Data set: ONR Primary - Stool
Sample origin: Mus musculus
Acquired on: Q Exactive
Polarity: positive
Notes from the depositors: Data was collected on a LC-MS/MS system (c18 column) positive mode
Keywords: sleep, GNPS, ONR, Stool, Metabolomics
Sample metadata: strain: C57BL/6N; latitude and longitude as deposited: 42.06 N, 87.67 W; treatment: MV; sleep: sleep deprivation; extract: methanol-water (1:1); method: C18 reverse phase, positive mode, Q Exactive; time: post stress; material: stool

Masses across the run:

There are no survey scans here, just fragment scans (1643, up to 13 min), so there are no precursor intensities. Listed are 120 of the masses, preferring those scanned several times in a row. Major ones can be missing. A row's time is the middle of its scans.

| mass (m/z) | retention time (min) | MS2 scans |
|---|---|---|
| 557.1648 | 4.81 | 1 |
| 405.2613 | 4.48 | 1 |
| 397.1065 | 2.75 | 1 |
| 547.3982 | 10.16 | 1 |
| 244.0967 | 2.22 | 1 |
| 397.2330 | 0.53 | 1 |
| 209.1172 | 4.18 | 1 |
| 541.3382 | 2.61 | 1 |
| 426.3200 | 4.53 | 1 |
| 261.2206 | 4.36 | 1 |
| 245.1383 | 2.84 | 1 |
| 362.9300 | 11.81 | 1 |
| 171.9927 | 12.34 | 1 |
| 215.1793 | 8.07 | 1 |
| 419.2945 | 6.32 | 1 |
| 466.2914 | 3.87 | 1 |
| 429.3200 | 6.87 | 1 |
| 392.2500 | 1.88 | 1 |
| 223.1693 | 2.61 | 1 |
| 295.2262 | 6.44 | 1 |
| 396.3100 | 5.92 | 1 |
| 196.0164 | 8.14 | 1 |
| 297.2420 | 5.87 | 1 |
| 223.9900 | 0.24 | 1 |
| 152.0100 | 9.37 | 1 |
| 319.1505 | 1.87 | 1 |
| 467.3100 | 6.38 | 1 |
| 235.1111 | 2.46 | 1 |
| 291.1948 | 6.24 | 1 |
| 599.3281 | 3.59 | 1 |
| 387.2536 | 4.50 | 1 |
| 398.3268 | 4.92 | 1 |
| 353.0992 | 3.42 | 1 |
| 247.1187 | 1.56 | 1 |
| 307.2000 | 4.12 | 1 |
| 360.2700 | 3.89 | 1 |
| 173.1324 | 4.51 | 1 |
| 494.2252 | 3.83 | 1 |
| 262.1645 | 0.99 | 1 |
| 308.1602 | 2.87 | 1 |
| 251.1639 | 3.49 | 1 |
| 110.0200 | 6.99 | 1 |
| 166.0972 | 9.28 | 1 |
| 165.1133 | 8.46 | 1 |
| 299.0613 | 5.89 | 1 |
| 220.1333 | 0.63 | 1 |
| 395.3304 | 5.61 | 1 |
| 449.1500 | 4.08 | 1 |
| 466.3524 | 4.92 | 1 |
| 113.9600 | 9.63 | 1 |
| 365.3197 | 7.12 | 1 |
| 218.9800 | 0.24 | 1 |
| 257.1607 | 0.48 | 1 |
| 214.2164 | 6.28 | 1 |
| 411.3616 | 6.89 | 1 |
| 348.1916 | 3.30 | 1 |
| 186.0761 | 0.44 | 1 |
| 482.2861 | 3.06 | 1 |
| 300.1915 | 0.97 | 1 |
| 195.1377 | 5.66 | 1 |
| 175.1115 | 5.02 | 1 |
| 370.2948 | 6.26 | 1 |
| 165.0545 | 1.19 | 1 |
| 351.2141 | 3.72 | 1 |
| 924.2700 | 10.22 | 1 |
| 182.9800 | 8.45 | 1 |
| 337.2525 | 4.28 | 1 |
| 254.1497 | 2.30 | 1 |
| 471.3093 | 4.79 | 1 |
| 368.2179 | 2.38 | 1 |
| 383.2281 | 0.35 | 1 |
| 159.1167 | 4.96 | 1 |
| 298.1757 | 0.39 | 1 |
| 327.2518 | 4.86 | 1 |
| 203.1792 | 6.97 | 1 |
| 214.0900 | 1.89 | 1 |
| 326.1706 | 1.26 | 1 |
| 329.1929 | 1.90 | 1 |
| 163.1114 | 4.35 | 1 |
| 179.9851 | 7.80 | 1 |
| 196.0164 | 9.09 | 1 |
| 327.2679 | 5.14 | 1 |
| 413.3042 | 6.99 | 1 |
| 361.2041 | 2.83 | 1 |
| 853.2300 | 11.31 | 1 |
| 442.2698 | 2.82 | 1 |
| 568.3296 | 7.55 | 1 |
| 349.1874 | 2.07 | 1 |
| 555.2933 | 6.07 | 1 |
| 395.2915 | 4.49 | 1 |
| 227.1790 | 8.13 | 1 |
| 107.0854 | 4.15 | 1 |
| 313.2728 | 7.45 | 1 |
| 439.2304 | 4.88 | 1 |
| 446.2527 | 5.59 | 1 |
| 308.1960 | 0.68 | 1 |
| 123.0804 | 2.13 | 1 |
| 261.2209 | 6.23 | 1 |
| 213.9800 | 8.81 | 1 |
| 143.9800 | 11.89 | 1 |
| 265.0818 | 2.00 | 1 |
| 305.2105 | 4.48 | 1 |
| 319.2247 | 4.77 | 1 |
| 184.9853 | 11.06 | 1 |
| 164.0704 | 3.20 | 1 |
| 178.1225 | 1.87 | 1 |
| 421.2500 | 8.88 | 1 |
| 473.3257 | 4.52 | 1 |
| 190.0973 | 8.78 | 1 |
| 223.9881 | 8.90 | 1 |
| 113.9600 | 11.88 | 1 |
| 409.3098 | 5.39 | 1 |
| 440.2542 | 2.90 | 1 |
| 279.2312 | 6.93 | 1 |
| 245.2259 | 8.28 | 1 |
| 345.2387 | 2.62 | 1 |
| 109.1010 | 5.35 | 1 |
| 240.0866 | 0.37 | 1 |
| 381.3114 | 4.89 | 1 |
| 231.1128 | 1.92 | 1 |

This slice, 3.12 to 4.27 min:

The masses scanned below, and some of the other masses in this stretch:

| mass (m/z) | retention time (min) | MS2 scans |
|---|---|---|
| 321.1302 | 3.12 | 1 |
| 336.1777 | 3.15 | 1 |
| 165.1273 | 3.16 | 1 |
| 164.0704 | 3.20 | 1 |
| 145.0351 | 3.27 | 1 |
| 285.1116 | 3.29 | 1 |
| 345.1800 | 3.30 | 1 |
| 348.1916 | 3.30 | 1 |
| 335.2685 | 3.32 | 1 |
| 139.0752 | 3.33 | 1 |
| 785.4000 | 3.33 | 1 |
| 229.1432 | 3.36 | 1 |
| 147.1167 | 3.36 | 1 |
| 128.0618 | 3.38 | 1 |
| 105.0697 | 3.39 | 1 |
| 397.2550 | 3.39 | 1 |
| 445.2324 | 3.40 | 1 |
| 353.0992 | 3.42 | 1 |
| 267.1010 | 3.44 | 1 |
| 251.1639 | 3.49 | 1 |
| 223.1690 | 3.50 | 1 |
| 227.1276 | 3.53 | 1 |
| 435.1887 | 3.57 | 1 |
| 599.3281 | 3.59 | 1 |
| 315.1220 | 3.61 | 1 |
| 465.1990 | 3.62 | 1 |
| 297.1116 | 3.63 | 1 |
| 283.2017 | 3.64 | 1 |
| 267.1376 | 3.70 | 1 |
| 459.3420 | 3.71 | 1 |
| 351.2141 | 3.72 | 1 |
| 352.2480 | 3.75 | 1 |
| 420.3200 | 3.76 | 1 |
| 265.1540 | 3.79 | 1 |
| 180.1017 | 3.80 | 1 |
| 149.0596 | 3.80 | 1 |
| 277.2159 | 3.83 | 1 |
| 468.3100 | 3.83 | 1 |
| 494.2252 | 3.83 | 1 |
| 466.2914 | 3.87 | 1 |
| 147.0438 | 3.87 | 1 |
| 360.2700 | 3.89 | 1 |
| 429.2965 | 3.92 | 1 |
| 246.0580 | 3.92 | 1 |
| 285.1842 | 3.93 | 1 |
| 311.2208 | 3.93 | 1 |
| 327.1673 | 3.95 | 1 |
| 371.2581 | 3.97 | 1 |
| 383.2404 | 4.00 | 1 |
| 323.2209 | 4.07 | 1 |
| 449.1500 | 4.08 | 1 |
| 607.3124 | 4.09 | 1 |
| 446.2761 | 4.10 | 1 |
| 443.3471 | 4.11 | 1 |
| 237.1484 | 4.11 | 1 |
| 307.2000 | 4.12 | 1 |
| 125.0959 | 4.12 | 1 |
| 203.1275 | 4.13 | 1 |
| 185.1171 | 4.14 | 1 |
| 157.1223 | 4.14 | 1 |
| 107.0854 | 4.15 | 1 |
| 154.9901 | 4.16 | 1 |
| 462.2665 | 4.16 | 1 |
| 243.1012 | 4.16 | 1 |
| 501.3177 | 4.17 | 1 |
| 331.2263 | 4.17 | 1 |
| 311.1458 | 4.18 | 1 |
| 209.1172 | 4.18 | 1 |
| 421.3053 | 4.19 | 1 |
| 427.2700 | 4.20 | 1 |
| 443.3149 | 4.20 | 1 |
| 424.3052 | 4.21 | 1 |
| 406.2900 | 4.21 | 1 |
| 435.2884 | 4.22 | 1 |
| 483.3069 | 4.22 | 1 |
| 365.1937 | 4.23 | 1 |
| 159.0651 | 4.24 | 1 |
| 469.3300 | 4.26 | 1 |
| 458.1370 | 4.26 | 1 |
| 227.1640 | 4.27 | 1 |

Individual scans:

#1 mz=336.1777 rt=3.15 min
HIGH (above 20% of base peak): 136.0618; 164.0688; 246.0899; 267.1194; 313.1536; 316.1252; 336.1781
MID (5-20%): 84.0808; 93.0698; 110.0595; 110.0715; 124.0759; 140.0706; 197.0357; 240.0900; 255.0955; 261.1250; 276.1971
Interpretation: Composition C16H27NNaO5+; not identified further. This ion alone may not settle the call.

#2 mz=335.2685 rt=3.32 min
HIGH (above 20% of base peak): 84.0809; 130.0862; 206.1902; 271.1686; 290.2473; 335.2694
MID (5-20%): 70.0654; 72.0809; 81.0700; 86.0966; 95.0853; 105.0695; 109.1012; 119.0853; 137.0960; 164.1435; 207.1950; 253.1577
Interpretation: Composition C20H35N2O2+; not identified further. (p = 0.92).
Peak formulas, by exact mass: m/z 335.2694 C20H35N2O2+ (precursor); m/z 290.2473 C19H32NO+ loss of CH3NO; m/z 206.1902 C14H24N+; m/z 164.1435 C11H18N+; m/z 137.0960 C9H13O+; m/z 130.0862 C6H12NO2+; m/z 119.0853 C9H11+; m/z 109.1012 C8H13+; m/z 105.0695 C8H9+; m/z 95.0853 C7H11+; m/z 86.0966 C5H12N+; m/z 84.0809 C5H10N+; m/z 81.0700 C6H9+; m/z 72.0809 C4H10N+; m/z 70.0654 C4H8N+

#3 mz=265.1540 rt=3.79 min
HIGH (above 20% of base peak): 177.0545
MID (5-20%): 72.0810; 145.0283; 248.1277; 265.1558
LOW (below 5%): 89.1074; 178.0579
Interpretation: Level 2: Feruloylputrescine | C14H20N2O3 | [M+H]+ | COc1cc(C=CC(=O)NCCCCN)ccc1O. Belongs to Phenylpropanoids and polyketides > Cinnamic acids and derivatives.
Peak formulas, by exact mass: m/z 265.1558 C14H21N2O3+ (precursor); m/z 248.1277 C14H18NO3+ loss of NH3; m/z 177.0545 C10H9O3+ feruloyl acylium; m/z 145.0283 C9H5O2+; m/z 89.1074 C4H13N2+ from *NCCCCN; m/z 72.0810 C4H10N+ from *CCCCN

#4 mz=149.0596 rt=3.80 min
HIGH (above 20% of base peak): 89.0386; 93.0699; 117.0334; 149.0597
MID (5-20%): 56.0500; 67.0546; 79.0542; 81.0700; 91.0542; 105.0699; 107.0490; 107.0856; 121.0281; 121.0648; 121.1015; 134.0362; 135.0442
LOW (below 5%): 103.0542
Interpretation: Ion formula probably C9H9O2+. (p = 0.88).
Peak formulas, by exact mass: m/z 149.0597 C9H9O2+ (precursor); m/z 135.0442 C8H7O2+ loss of CH2; m/z 134.0362 C8H6O2+•; m/z 121.0648 C8H9O+ loss of CO; m/z 121.0281 C7H5O2+ loss of C2H4; m/z 117.0334 C8H5O+ loss of CH4O; m/z 107.0490 C7H7O+ loss of C2H2O; m/z 105.0699 C8H9+ loss of CO2; m/z 103.0542 C8H7+ loss of CH2O2; m/z 93.0699 C7H9+ loss of C2O2; m/z 91.0542 C7H7+ loss of C2H2O2; m/z 89.0386 C7H5+ loss of C2H4O2; m/z 79.0542 C6H7+ loss of C3H2O2; m/z 67.0546 C5H7+ loss of C4H2O2

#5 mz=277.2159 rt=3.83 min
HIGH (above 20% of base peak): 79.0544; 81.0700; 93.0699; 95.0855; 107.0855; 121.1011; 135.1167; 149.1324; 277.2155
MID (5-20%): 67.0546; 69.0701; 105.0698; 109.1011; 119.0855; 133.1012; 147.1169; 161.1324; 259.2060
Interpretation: Composition C18H29O2+; not identified further. (p = 1.00).
Peak formulas, by exact mass: m/z 277.2155 C18H29O2+ (precursor); m/z 259.2060 C18H27O+ loss of H2O; m/z 161.1324 C12H17+; m/z 149.1324 C11H17+; m/z 147.1169 C11H15+; m/z 135.1167 C10H15+; m/z 133.1012 C10H13+; m/z 121.1011 C9H13+; m/z 119.0855 C9H11+; m/z 109.1011 C8H13+; m/z 107.0855 C8H11+; m/z 105.0698 C8H9+; m/z 95.0855 C7H11+; m/z 93.0699 C7H9+; m/z 81.0700 C6H9+; m/z 79.0544 C6H7+; m/z 69.0701 C5H9+; m/z 67.0546 C5H7+

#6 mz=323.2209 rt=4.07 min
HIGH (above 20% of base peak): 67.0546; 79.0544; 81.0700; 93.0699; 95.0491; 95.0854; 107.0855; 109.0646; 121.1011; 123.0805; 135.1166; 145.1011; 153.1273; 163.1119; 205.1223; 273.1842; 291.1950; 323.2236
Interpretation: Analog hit: FA 18:3;O2 | [M+H-H2O]+ | delta +30.0106 | +CH2O. Ion formula C19H31O4+. The scaffold is a hypothesis.
Peak formulas, by exact mass: m/z 323.2236 C19H31O4+ (precursor); m/z 205.1223 C13H17O2+; m/z 163.1119 C11H15O+; m/z 145.1011 C11H13+; m/z 135.1166 C10H15+; m/z 123.0805 C8H11O+; m/z 121.1011 C9H13+; m/z 109.0646 C7H9O+; m/z 107.0855 C8H11+; m/z 95.0854 C7H11+; m/z 95.0491 C6H7O+; m/z 93.0699 C7H9+; m/z 81.0700 C6H9+; m/z 79.0544 C6H7+; m/z 67.0546 C5H7+

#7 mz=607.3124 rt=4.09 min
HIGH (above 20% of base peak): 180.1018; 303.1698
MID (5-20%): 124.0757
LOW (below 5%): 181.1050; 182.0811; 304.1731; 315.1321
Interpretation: Ion formula probably C33H43N4O7+. (p = 0.89). Likely class: Tetrapyrroles and derivatives.
Peak formulas, by exact mass: m/z 303.1698 C17H23N2O3+; m/z 180.1018 C10H14NO2+; m/z 124.0757 C7H10NO+

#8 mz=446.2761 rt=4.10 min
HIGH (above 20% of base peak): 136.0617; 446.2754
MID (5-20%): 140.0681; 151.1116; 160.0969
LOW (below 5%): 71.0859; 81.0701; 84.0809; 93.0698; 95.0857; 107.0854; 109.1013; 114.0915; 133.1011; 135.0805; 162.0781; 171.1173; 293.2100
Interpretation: Low-mass fragments fit 171.1173 C13H15+, 160.0969 C7H14NO3+, 151.1116 C10H15O+, 136.0617 C5H6N5+, 135.0805 C9H11O+, 133.1011 C10H13+, 114.0915 C6H12NO+, 109.1013 C8H13+, 107.0854 C8H11+, 95.0857 C7H11+, 93.0698 C7H9+, 84.0809 C5H10N+, 81.0701 C6H9+, 71.0859 C5H11+.

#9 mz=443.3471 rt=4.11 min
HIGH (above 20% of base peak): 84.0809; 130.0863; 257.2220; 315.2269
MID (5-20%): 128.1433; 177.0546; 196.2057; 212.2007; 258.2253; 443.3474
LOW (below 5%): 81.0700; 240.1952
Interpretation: Likely formula C24H46N2O5 ([M+H]+, ion C24H47N2O5+). (p = 0.73). Likely class: Carboxylic acids and derivatives. A better scan would help confirm this.
Peak formulas, by exact mass: m/z 443.3474 C24H47N2O5+ (precursor); m/z 315.2269 C16H31N2O4+; m/z 257.2220 C14H29N2O2+; m/z 212.2007 C13H26NO+; m/z 196.2057 C13H26N+; m/z 177.0546 C10H9O3+; m/z 130.0863 C6H12NO2+; m/z 128.1433 C8H18N+; m/z 84.0809 C5H10N+

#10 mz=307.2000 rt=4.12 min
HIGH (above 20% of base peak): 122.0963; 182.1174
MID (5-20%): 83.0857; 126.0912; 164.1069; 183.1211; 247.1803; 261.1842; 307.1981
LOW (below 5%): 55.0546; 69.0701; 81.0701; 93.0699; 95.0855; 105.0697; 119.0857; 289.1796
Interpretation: Ranked ion formulas (unconfirmed): C17H27N2O3+, score 0.17. Precursor loses C2H4O2 to 247.1803. Low-mass fragments fit 164.1069 C10H14NO+, 126.0912 C7H12NO+, 122.0963 C8H12N+, 83.0857 C6H11+.

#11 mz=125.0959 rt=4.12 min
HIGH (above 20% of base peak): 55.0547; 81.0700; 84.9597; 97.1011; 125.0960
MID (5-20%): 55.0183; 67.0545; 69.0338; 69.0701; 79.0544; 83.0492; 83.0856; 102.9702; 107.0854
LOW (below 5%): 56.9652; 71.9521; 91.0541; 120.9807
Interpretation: Likely formula C8H12O ([M+H]+, ion C8H13O+). (p = 0.79).
Peak formulas, by exact mass: m/z 125.0960 C8H13O+ (precursor); m/z 107.0854 C8H11+ loss of H2O; m/z 97.1011 C7H13+ loss of CO; m/z 91.0541 C7H7+; m/z 83.0856 C6H11+ loss of C2H2O; m/z 83.0492 C5H7O+ loss of C3H6; m/z 81.0700 C6H9+ loss of C2H4O; m/z 79.0544 C6H7+ loss of C2H6O; m/z 69.0701 C5H9+ loss of C3H4O; m/z 69.0338 C4H5O+ loss of C4H8; m/z 67.0545 C5H7+ loss of C3H6O; m/z 55.0547 C4H7+ loss of C4H6O; m/z 55.0183 C3H3O+ loss of C5H10

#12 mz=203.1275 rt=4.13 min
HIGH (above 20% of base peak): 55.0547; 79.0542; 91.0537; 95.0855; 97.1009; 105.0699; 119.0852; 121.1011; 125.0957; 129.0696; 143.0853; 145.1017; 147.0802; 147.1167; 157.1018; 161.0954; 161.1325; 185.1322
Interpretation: Ion formula probably C10H19O4+.

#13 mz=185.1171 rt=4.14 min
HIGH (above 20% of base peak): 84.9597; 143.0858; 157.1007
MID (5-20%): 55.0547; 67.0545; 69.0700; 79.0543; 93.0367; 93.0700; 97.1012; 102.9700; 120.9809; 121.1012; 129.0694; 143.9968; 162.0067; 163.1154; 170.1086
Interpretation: Composition C10H17O3+; not identified further. A better scan would help confirm this. Much of the strong signal is not assigned to this ion.

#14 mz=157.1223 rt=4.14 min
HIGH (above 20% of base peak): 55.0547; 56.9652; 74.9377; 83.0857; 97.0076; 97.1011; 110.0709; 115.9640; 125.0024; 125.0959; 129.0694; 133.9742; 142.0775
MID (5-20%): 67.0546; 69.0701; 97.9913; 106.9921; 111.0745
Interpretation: Ion formula probably C9H17O2+. Much of the strong signal is not assigned to this ion.

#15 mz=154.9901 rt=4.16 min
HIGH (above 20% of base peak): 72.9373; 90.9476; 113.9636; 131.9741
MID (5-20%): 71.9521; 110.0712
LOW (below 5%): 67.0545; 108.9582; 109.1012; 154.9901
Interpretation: Reads as inorganic or metal-containing ion. (p = 0.80)

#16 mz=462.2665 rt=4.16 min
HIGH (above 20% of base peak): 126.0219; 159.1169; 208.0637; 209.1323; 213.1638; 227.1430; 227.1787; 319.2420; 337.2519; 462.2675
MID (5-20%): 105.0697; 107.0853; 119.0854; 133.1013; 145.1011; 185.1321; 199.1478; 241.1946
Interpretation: Ion formula probably C26H40NO4S+. (p = 0.64).
Peak formulas, by exact mass: m/z 462.2675 C26H40NO4S+ (precursor); m/z 337.2519 C24H33O+; m/z 319.2420 C24H31+; m/z 241.1946 C18H25+; m/z 227.1787 C17H23+; m/z 227.1430 C16H19O+; m/z 213.1638 C16H21+; m/z 209.1323 C16H17+; m/z 208.0637 C7H14NO4S+; m/z 199.1478 C15H19+; m/z 185.1321 C14H17+; m/z 159.1169 C12H15+; m/z 145.1011 C11H13+; m/z 133.1013 C10H13+; m/z 126.0219 C2H8NO3S+; m/z 119.0854 C9H11+; m/z 107.0853 C8H11+; m/z 105.0697 C8H9+

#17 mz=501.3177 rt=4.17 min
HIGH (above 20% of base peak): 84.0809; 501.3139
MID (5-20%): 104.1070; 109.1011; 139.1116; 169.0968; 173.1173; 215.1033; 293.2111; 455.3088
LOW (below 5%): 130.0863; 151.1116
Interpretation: Ranked ion formulas (unconfirmed): C25H45N2O8+, score 0.51. Top candidate: [M+H]+ of C25H44N2O8. Assuming C25H45N2O8+: fragment formulas: 293.2111 C18H29O3+, 215.1033 C9H15N2O4+, 173.1173 C9H17O3+, 169.0968 C8H13N2O2+, 151.1116 C10H15O+, 139.1116 C9H15O+, 130.0863 C6H12NO2+, 109.1011 C8H13+, 104.1070 C5H14NO+, 84.0809 C5H10N+.

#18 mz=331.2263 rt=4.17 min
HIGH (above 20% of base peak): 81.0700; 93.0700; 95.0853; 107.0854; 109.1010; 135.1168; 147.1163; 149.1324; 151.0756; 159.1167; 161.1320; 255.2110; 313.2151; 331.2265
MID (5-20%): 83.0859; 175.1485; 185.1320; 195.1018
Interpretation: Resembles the [M+H-H2O]+ spectrum of Androsterone (CC12CCC3C(CCC4CC(O)CCC43C)C1CCC2=O, m/z 273.2213); the precursor differs by +C2H2O2. Ion formula C21H31O3+. The link is tentative.
Peak formulas, by exact mass: m/z 331.2265 C21H31O3+ (precursor); m/z 313.2151 C21H29O2+ loss of H2O; m/z 255.2110 C19H27+ loss of C2H4O3; m/z 195.1018 C11H15O3+; m/z 185.1320 C14H17+; m/z 175.1485 C13H19+; m/z 161.1320 C12H17+; m/z 159.1167 C12H15+; m/z 151.0756 C9H11O2+; m/z 149.1324 C11H17+; m/z 147.1163 C11H15+; m/z 135.1168 C10H15+; m/z 109.1010 C8H13+; m/z 107.0854 C8H11+; m/z 95.0853 C7H11+; m/z 93.0700 C7H9+; m/z 83.0859 C6H11+; m/z 81.0700 C6H9+

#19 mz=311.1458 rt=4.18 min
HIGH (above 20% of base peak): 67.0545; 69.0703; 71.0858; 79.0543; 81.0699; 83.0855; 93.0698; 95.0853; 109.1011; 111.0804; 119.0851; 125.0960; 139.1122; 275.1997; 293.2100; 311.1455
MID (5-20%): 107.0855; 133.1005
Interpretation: Low-mass fragments fit 139.1122 C9H15O+, 133.1005 C10H13+, 125.0960 C8H13O+, 119.0851 C9H11+, 111.0804 C7H11O+, 109.1011 C8H13+, 107.0855 C8H11+, 95.0853 C7H11+, 93.0698 C7H9+, 83.0855 C6H11+, 81.0699 C6H9+, 79.0543 C6H7+, 71.0858 C5H11+, 69.0703 C5H9+, 67.0545 C5H7+.

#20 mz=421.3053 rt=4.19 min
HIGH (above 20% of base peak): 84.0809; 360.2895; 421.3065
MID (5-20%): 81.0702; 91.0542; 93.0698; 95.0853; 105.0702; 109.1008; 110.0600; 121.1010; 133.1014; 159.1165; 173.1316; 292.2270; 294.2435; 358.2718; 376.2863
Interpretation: Ion formula probably C24H41N2O4+. (p = 0.78).
Peak formulas, by exact mass: m/z 421.3065 C24H41N2O4+ (precursor); m/z 360.2895 C23H38NO2+ loss of CH3NO2; m/z 294.2435 C18H32NO2+; m/z 292.2270 C18H30NO2+; m/z 173.1316 C13H17+; m/z 159.1165 C12H15+; m/z 133.1014 C10H13+; m/z 121.1010 C9H13+; m/z 110.0600 C6H8NO+; m/z 109.1008 C8H13+; m/z 105.0702 C8H9+; m/z 95.0853 C7H11+; m/z 93.0698 C7H9+; m/z 91.0542 C7H7+; m/z 84.0809 C5H10N+; m/z 81.0702 C6H9+

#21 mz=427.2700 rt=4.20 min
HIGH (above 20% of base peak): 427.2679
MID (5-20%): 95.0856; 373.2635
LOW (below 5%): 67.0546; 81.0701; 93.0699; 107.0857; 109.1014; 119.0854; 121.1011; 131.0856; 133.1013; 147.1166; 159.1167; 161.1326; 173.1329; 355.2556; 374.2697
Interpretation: Low-mass fragments fit 173.1329 C13H17+, 161.1326 C12H17+, 159.1167 C12H15+, 147.1166 C11H15+, 133.1013 C10H13+, 131.0856 C10H11+, 121.1011 C9H13+, 119.0854 C9H11+, 109.1014 C8H13+, 107.0857 C8H11+, 95.0856 C7H11+, 93.0699 C7H9+, 81.0701 C6H9+, 67.0546 C5H7+.

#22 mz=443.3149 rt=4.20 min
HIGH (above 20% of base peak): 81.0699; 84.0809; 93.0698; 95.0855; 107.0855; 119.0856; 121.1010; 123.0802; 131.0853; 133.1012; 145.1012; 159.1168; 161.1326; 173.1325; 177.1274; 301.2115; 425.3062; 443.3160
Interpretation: Low-mass fragments fit 173.1325 C13H17+, 161.1326 C12H17+, 159.1168 C12H15+, 145.1012 C11H13+, 133.1012 C10H13+, 131.0853 C10H11+, 123.0802 C8H11O+, 121.1010 C9H13+, 119.0856 C9H11+, 107.0855 C8H11+, 95.0855 C7H11+, 93.0698 C7H9+, 84.0809 C5H10N+, 81.0699 C6H9+.

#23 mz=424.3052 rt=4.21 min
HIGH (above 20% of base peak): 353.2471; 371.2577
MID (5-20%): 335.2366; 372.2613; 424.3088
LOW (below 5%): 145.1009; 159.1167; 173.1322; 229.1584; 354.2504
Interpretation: [M+NH4]+ of C24H38O5; probably 3-Dehydrocholic acid, CC(CCC(=O)O)C1CCC2C3C(O)CC4CC(=O)CCC4(C)C3CC(O)C12C or a near isomer. (p = 0.88). Likely class: Steroids and steroid derivatives.
Structure candidates for C24H38O5 [M+NH4]+, most likely first: 3-Dehydrocholic acid, CC(CCC(=O)O)C1CCC2C3C(O)CC4CC(=O)CCC4(C)C3CC(O)C12C 0.39; something else 0.61
Peak formulas, by exact mass: m/z 424.3088 C24H42NO5+ (precursor); m/z 371.2577 C24H35O3+ loss of 2 H2O + NH3; m/z 353.2471 C24H33O2+; m/z 335.2366 C24H31O+; m/z 173.1322 C13H17+; m/z 159.1167 C12H15+

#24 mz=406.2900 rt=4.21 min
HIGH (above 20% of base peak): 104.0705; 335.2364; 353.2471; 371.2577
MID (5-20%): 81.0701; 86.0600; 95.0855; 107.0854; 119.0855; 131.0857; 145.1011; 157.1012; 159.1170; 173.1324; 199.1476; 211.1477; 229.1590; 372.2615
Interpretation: Low-mass fragments fit 173.1324 C13H17+, 159.1170 C12H15+, 157.1012 C12H13+, 145.1011 C11H13+, 131.0857 C10H11+, 119.0855 C9H11+, 107.0854 C8H11+, 104.0705 C4H10NO2+, 95.0855 C7H11+, 86.0600 C4H8NO+, 81.0701 C6H9+.

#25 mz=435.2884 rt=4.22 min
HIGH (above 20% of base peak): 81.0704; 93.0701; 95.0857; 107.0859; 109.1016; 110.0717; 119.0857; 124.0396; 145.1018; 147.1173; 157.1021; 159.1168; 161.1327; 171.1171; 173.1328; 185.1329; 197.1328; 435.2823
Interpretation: Low-mass fragments fit 173.1328 C13H17+, 171.1171 C13H15+, 161.1327 C12H17+, 159.1168 C12H15+, 147.1173 C11H15+, 145.1018 C11H13+, 124.0396 C6H6NO2+, 119.0857 C9H11+, 109.1016 C8H13+, 107.0859 C8H11+, 95.0857 C7H11+, 93.0701 C7H9+, 81.0704 C6H9+.

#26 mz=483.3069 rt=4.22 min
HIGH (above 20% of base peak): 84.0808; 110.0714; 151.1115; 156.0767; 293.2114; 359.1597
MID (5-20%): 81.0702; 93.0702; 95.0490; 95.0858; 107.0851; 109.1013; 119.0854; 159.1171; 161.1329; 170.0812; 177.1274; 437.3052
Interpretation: Ranked ion formulas (unconfirmed): C26H39N6O3+, score 0.21. Low-mass fragments fit 170.0812 C8H12NO3+, 161.1329 C12H17+, 159.1171 C12H15+, 156.0767 C6H10N3O2+, 151.1115 C10H15O+, 119.0854 C9H11+, 110.0714 C5H8N3+, 109.1013 C8H13+, 107.0851 C8H11+, 95.0858 C7H11+, 95.0490 C6H7O+, 93.0702 C7H9+, 84.0808 C5H10N+, 81.0702 C6H9+.

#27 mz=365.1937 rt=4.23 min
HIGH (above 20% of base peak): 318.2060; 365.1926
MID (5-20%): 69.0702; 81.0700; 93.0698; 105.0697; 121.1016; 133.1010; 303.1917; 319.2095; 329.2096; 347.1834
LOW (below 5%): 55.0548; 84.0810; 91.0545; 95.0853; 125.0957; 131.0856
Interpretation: Precursor loses H2O to 347.1834. Low-mass fragments fit 133.1010 C10H13+, 131.0856 C10H11+, 121.1016 C9H13+, 105.0697 C8H9+, 95.0853 C7H11+, 93.0698 C7H9+, 91.0545 C7H7+, 84.0810 C5H10N+, 81.0700 C6H9+, 69.0702 C5H9+, 55.0548 C4H7+.

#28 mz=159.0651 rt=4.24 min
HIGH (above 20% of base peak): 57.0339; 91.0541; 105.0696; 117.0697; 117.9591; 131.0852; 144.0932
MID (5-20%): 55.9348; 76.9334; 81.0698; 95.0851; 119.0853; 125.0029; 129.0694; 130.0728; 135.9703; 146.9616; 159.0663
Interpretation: Ion formula probably C7H11O4+. A better scan would help confirm this.

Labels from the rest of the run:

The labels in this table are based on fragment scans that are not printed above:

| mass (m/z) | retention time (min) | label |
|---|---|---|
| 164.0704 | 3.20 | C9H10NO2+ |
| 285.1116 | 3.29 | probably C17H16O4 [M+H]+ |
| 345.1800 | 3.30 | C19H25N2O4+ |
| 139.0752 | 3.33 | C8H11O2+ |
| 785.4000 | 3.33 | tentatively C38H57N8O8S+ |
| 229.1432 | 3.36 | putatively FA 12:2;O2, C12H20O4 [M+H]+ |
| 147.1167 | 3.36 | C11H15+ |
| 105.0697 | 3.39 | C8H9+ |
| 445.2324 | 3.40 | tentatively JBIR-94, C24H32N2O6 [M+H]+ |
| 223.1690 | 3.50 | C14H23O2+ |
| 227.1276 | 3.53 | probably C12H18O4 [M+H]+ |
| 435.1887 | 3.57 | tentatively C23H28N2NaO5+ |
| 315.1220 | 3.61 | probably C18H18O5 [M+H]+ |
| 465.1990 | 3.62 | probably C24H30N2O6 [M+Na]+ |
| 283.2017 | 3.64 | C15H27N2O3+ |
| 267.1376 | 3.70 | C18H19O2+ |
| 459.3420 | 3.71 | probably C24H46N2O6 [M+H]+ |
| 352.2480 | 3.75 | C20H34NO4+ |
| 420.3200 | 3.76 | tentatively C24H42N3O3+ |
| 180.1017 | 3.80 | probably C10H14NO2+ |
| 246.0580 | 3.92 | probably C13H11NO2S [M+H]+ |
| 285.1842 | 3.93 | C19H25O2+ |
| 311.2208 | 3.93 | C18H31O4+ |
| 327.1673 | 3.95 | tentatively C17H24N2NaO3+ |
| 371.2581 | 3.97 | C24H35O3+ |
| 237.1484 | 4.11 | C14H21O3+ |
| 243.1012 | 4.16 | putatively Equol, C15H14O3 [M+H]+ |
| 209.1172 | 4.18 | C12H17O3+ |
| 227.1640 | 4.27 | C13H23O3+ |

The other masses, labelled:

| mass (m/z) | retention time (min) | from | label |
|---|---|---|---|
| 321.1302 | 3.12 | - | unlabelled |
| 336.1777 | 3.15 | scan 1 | probably C16H27NNaO5+ |
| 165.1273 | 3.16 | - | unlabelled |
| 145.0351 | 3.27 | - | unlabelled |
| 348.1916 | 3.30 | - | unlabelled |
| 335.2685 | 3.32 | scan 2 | C20H35N2O2+ |
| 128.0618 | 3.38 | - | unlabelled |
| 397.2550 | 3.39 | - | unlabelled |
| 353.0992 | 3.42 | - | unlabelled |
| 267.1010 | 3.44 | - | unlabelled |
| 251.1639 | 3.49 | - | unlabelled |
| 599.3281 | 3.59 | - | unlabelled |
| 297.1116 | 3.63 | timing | probably [M+H-H2O]+ of the molecule that gives 315.1220 (C18H18O5) |
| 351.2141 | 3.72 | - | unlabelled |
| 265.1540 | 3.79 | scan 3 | putatively Feruloylputrescine, C14H20N2O3 [M+H]+ |
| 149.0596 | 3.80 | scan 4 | tentatively C9H9O2+ |
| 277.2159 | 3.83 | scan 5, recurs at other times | C18H29O2+ (perhaps background, or a peak's tail) |
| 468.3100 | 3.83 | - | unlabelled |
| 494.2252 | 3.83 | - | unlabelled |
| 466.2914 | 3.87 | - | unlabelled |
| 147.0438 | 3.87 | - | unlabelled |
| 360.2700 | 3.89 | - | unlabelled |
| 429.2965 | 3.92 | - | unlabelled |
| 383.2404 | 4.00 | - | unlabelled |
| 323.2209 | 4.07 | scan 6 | C19H31O4+ |
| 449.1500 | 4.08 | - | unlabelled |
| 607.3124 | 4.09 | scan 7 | tentatively C33H43N4O7+ |
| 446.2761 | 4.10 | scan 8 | unlabelled |
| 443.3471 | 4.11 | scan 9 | probably C24H46N2O5 [M+H]+ |
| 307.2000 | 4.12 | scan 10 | unlabelled |
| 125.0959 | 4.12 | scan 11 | probably C8H12O [M+H]+ |
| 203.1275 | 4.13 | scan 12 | tentatively C10H19O4+ |
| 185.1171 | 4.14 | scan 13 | probably C10H17O3+ (the spectrum may be mixed) |
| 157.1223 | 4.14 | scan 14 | tentatively C9H17O2+ (the spectrum may be mixed) |
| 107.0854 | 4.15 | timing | probably [M+H-H2O]+ of the molecule that gives 125.0959 (C8H12O) |
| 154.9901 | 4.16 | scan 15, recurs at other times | probably an inorganic or metal-containing ion (perhaps background, or a peak's tail) |
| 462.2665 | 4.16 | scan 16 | tentatively C26H40NO4S+ |
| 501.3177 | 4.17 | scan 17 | unlabelled |
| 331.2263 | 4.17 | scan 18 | C21H31O3+ |
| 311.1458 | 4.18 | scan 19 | unlabelled |
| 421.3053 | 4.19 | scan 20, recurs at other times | tentatively C24H41N2O4+ (perhaps background, or a peak's tail) |
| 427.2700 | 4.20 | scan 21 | unlabelled |
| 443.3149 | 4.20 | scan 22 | unlabelled |
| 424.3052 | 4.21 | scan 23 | likely 3-Dehydrocholic acid or an isomer, C24H38O5 [M+NH4]+ |
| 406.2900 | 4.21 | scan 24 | unlabelled |
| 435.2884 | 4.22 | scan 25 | unlabelled |
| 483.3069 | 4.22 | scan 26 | unlabelled |
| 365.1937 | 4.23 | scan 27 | unlabelled |
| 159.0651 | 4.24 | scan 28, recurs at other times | tentatively C7H11O4+ (perhaps background, or a peak's tail) |
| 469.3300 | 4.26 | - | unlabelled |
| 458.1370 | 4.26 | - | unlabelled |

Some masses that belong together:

- At 3.61 min, 2 masses probably come from one molecule, C18H18O5: 315.1220 [M+H]+ and 297.1116 [M+H-H2O]+.
- At 4.12 min, 2 masses probably come from one molecule, C8H12O: 125.0959 [M+H]+ and 107.0854 [M+H-H2O]+.